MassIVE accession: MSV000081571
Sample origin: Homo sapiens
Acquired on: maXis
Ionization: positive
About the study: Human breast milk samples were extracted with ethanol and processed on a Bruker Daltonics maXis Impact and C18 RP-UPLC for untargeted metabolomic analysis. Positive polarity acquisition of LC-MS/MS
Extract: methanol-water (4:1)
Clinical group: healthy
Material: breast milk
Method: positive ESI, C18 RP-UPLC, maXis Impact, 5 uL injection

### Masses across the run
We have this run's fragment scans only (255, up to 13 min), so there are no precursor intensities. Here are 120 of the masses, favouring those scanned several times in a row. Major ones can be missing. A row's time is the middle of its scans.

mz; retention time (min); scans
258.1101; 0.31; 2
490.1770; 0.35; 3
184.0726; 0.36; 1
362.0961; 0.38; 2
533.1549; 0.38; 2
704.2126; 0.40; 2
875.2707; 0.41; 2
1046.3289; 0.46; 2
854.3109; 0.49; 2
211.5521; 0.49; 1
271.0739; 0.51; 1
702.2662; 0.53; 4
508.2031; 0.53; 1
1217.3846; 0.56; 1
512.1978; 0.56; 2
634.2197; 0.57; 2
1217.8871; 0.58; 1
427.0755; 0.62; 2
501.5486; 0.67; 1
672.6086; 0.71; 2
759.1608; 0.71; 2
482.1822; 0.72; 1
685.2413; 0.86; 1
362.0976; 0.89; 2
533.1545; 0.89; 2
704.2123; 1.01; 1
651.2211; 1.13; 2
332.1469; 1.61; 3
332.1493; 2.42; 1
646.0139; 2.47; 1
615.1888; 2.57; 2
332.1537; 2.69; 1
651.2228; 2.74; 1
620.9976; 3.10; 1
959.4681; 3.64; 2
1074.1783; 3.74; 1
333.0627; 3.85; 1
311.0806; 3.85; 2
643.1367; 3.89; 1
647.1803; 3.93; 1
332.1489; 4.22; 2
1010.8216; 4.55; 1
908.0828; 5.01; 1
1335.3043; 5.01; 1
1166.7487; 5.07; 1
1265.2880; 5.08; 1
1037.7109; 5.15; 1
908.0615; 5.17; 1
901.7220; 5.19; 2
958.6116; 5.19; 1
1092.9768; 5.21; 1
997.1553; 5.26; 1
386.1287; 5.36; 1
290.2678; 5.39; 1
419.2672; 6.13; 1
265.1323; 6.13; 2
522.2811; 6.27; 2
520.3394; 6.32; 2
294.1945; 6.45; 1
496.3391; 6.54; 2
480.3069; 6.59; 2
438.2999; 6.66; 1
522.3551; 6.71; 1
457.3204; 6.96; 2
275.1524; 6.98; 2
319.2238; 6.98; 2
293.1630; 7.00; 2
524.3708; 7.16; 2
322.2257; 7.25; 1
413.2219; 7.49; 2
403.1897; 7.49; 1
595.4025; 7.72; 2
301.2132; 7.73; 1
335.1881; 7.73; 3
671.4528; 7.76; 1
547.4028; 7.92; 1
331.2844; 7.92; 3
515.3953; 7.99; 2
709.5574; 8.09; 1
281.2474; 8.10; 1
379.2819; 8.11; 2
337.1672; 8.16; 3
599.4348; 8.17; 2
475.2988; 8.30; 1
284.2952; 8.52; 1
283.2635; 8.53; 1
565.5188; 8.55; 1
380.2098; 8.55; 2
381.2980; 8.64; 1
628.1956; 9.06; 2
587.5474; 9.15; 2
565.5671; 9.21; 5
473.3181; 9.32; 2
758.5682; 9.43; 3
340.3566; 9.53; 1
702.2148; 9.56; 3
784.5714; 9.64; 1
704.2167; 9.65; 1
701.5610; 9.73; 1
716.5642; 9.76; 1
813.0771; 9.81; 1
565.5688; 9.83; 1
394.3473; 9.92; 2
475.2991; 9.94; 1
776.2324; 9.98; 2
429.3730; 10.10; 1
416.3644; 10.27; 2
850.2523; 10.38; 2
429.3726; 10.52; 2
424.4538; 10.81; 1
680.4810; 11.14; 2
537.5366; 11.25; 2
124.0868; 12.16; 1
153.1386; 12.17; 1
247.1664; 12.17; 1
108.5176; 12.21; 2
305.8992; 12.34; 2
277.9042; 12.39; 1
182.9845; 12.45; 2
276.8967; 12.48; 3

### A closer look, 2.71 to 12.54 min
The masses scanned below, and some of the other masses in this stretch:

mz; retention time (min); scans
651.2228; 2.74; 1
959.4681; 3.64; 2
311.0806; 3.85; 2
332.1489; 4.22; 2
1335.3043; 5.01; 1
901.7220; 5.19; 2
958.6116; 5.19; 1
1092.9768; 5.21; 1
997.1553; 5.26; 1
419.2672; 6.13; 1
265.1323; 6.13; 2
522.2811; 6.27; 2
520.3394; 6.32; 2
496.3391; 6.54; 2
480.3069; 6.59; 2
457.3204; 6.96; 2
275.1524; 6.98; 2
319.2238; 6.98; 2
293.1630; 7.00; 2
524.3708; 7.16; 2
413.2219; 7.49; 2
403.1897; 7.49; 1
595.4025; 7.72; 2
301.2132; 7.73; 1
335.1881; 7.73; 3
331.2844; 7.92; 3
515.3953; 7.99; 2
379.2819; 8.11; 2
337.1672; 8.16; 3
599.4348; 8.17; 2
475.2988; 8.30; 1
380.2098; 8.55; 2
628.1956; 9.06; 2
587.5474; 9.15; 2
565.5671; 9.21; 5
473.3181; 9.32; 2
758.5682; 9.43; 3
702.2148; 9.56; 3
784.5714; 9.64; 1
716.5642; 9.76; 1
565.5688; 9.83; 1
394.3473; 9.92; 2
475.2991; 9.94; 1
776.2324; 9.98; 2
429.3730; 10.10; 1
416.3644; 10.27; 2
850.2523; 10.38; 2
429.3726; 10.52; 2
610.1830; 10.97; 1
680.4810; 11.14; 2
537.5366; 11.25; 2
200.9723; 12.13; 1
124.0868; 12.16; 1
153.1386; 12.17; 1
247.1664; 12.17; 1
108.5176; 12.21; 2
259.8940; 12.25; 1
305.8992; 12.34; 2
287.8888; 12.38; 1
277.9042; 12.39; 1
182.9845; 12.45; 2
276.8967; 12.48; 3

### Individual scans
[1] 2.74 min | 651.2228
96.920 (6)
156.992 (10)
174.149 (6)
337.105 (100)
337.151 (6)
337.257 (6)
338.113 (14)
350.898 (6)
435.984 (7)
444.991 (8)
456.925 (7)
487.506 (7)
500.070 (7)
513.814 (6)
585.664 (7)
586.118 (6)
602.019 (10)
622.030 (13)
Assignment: Tentative composition C36H36NaO10+. Another ion of the same compound would help confirm this.
Assigned peaks: m/z 337.105 C18H18NaO5+

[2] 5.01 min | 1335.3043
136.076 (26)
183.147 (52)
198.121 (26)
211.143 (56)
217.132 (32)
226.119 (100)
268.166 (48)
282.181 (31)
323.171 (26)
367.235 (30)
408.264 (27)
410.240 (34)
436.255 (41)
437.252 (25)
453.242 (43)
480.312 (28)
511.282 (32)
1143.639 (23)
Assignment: Small ions: 136.076 C8H10NO+. Commonly read as 136.076 (tyrosine immonium), though other structures fit.

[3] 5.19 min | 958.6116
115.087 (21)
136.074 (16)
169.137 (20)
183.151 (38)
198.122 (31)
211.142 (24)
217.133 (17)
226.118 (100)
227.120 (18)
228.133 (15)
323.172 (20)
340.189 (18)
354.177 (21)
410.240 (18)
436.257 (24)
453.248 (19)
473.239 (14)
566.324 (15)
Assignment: Small ions: 115.087 C5H11N2O+.

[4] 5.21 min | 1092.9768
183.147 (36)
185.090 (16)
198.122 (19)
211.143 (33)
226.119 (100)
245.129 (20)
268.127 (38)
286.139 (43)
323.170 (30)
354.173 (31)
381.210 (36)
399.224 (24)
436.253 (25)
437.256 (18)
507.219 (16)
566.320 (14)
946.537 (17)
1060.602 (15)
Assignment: Not annotated.

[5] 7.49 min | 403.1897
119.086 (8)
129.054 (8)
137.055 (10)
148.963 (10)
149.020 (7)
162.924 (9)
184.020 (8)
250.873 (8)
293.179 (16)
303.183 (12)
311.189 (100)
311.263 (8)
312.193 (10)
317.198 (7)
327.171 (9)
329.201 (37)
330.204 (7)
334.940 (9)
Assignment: Formula candidates: C18H31N2O6S+, score 0.15. Small ions: 119.086 C9H11+.

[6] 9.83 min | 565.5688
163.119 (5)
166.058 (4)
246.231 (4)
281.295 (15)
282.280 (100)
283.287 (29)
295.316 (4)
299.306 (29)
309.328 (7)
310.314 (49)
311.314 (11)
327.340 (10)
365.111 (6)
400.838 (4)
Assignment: Likely N-[2-(hexadecanoylamino)ethyl]octadecanamide, CCCCCCCCCCCCCCCCCC(=O)NCCNC(=O)CCCCCCCCCCCCCCC or a close isomer (C36H72N2O2, [M+H]+). Likely class: Fatty Acyls. A better scan would help confirm this.
Assigned peaks: m/z 281.295 C18H37N2+; m/z 282.280 C18H36NO+; m/z 299.306 C18H39N2O+

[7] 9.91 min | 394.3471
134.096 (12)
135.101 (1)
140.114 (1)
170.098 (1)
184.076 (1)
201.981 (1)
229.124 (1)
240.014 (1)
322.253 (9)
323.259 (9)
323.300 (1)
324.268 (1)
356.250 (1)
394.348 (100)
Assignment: [M+H]+ of C28H43N; best candidate, uncertain: DODPA, CC(C)(C)CC(C)(C)c1ccc(Nc2ccc(C(C)(C)CC(C)(C)C)cc2)cc1. Likely class: Benzene and substituted derivatives.
Chance of each structure for C28H43N [M+H]+: DODPA, CC(C)(C)CC(C)(C)c1ccc(Nc2ccc(C(C)(C)CC(C)(C)C)cc2)cc1 69%; CCCCCC(C)(C)c1ccc(Nc2ccc(C(C)(C)CCCCC)cc2)cc1 12%; CCC(C)(C)C(C)(C)c1ccc(Nc2ccc(C(C)(C)C(C)(C)CC)cc2)cc1 4%; other 15%
Assigned peaks: m/z 134.096 C9H12N+; m/z 322.253 C23H32N+ (loss of C5H12); m/z 323.259 C23H33N+•; m/z 324.268 C23H34N+ (loss of C5H10); m/z 394.348 C28H44N+ precursor

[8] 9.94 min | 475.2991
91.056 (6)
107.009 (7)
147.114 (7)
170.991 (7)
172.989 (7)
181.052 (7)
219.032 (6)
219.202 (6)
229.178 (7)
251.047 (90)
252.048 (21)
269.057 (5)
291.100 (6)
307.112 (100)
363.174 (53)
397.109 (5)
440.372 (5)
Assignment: Ion formula C28H44O4P+; adduct and structure open. A better scan would help confirm this.

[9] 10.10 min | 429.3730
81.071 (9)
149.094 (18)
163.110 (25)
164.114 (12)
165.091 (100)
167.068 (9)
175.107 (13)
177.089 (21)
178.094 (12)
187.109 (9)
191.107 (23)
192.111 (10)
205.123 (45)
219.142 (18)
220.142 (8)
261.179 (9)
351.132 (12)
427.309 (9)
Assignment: Ion formula C29H49O2+; adduct and structure open.

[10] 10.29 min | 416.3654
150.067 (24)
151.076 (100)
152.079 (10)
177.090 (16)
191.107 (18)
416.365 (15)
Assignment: Formula candidates: C24H51NO2P+, score 0.12. Small ions: 151.076 C9H11O2+.

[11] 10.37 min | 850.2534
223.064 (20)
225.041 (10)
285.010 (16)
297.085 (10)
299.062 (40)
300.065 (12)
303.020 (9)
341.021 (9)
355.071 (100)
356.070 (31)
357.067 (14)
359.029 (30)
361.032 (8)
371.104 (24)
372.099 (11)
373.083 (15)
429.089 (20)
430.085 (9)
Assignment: Reads as siloxane background ion.

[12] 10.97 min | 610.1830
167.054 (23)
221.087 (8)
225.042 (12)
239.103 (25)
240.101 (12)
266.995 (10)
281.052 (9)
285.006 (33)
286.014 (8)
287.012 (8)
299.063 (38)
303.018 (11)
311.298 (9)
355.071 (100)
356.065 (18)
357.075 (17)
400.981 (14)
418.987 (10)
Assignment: Reads as siloxane background ion. A better scan would help confirm this.

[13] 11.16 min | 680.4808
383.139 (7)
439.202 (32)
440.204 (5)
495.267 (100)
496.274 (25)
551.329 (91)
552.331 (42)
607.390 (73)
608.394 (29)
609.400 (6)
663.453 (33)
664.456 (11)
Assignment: Likely Tris(2,4-di-tert-butylphenyl)phosphate, CC(C)(C)c1ccc(OP(=O)(Oc2ccc(C(C)(C)C)cc2C(C)(C)C)Oc2ccc(C(C)(C)C)cc2C(C)(C)C)c(C(C)(C)C)c1 (C42H63O4P, [M+NH4]+).
Chance of each structure for C42H63O4P [M+NH4]+: Tris(2,4-di-tert-butylphenyl)phosphate, CC(C)(C)c1ccc(OP(=O)(Oc2ccc(C(C)(C)C)cc2C(C)(C)C)Oc2ccc(C(C)(C)C)cc2C(C)(C)C)c(C(C)(C)C)c1 80%; other 20%
Assigned peaks: m/z 383.139 C22H24O4P+; m/z 439.202 C26H32O4P+; m/z 495.267 C30H40O4P+; m/z 551.329 C34H48O4P+; m/z 607.390 C38H56O4P+ (loss of C4H11N); m/z 663.453 C42H64O4P+ (loss of NH3)

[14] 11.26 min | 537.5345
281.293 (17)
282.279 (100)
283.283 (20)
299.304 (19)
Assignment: Tentatively N-[2-(hexadecanoylamino)ethyl]hexadecanamide, CCCCCCCCCCCCCCCC(=O)NCCNC(=O)CCCCCCCCCCCCCCC or a related isomer (C34H68N2O2, [M+H]+).
Assigned peaks: m/z 281.293 C18H37N2+; m/z 282.279 C18H36NO+; m/z 299.304 C18H39N2O+

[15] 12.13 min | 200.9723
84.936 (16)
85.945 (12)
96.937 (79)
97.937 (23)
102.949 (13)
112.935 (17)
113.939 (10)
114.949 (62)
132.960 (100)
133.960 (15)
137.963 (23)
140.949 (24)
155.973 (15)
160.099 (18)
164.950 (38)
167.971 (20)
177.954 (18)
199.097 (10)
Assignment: Reads as inorganic or metal-containing ion.

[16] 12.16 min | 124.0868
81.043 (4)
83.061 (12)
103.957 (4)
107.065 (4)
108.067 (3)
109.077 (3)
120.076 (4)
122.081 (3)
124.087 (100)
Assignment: Ion formula C6H10N3+; adduct and structure open.

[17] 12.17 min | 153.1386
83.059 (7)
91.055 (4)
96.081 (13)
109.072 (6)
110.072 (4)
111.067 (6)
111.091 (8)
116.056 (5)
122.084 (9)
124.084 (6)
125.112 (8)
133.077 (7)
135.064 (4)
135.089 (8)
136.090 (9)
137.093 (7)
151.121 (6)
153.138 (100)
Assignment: Ion formula C9H17N2+; adduct and structure open.

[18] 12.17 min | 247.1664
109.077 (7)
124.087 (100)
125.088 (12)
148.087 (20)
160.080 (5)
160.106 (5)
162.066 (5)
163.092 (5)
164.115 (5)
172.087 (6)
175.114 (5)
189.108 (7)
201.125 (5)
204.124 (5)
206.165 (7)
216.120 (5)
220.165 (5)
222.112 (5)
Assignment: Ion formula C12H19N6+; adduct and structure open. A better scan would help confirm this.
Assigned peaks: m/z 109.077 C6H9N2+; m/z 124.087 C6H10N3+; m/z 148.087 C8H10N3+ (loss of C4H9N3); m/z 172.087 C10H10N3+ (loss of C2H9N3); m/z 204.124 C10H14N5+ (loss of C2H5N)

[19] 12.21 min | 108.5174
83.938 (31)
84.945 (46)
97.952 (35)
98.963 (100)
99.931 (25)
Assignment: Reads as inorganic or metal-containing ion.

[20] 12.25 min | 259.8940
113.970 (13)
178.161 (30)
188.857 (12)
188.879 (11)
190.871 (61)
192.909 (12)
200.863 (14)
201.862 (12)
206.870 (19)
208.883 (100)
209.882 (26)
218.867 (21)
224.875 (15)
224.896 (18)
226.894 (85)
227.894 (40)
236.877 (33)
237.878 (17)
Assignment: Reads as inorganic or metal-containing ion.

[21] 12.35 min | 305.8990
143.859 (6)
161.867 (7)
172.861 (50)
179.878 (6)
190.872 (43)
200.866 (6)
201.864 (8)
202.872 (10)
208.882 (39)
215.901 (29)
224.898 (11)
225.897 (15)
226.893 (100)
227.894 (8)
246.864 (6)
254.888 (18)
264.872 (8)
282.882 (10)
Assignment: Reads as inorganic or metal-containing ion.

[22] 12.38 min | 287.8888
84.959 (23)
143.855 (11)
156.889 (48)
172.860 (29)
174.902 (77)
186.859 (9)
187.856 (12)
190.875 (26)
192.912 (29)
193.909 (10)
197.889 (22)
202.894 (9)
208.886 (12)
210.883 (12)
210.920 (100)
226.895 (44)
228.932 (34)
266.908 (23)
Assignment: Reads as inorganic or metal-containing ion.

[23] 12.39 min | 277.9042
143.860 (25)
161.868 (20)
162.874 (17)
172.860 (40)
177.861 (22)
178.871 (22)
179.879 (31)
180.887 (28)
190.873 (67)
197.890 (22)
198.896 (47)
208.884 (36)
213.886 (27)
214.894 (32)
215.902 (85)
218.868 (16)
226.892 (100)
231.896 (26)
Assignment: Reads as inorganic or metal-containing ion.

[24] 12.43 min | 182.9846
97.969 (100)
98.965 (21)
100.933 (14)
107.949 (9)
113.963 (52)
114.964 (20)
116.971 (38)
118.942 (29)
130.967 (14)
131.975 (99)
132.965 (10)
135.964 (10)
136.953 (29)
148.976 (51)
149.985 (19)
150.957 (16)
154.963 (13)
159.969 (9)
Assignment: Reads as inorganic or metal-containing ion.

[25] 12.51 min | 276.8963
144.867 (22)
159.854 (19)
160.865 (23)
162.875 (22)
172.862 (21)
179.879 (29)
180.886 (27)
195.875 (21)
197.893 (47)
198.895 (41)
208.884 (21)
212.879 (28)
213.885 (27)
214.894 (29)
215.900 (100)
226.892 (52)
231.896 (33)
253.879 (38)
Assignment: Reads as inorganic or metal-containing ion.

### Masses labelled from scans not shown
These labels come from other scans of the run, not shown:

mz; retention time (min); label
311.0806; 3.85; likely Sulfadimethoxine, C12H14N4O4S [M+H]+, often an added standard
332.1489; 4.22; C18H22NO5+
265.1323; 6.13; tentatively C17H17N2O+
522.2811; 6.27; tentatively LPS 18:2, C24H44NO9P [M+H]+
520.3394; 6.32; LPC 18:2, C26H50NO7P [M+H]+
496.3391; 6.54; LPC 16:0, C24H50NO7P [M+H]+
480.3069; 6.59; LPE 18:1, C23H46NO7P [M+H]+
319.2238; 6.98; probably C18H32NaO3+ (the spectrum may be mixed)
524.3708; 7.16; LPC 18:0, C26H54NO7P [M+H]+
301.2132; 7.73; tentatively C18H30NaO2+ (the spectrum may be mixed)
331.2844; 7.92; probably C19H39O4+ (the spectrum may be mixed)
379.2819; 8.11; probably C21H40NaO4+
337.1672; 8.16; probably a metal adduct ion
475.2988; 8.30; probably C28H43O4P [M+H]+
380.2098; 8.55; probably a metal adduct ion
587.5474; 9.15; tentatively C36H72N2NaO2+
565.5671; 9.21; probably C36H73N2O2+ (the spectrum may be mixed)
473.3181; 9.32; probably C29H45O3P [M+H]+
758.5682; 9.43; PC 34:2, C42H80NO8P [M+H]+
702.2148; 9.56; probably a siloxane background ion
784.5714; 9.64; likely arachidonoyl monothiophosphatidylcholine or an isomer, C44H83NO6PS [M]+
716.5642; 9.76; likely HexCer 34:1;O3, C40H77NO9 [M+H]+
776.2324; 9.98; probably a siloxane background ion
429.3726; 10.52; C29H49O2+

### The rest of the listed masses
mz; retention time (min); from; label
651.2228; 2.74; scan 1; tentatively C36H36NaO10+
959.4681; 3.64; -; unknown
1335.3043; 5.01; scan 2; unknown
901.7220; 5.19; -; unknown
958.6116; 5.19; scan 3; unknown
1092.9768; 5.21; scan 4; unknown
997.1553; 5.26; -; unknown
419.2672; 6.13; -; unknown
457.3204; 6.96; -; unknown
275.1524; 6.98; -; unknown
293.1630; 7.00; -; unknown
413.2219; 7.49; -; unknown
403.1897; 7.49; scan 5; unknown
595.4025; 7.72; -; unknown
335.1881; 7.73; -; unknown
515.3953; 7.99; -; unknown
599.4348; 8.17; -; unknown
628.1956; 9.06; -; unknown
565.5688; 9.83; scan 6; likely N-[2-(hexadecanoylamino)ethyl]octadecanamide or an isomer, C36H72N2O2 [M+H]+, usually a lab contaminant
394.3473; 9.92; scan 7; tentatively DODPA, C28H43N [M+H]+, usually a lab contaminant
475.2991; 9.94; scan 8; probably C28H44O4P+
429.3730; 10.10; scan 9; probably C29H49O2+
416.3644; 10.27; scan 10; unknown
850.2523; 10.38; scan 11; probably a siloxane background ion
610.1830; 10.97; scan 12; probably a siloxane background ion
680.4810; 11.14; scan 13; likely Tris(2,4-di-tert-butylphenyl)phosphate, C42H63O4P [M+NH4]+, usually a lab contaminant
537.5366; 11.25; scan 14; tentatively N-[2-(hexadecanoylamino)ethyl]hexadecanamide or an isomer, C34H68N2O2 [M+H]+, usually a lab contaminant
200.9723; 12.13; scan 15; probably an inorganic or metal-containing ion
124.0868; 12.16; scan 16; probably C6H10N3+
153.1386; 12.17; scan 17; probably C9H17N2+
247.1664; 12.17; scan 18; probably C12H19N6+
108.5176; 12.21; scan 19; probably an inorganic or metal-containing ion
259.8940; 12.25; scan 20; probably an inorganic or metal-containing ion
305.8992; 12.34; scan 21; probably an inorganic or metal-containing ion
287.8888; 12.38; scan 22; probably an inorganic or metal-containing ion
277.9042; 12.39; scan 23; probably an inorganic or metal-containing ion
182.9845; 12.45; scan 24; probably an inorganic or metal-containing ion
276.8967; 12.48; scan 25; probably an inorganic or metal-containing ion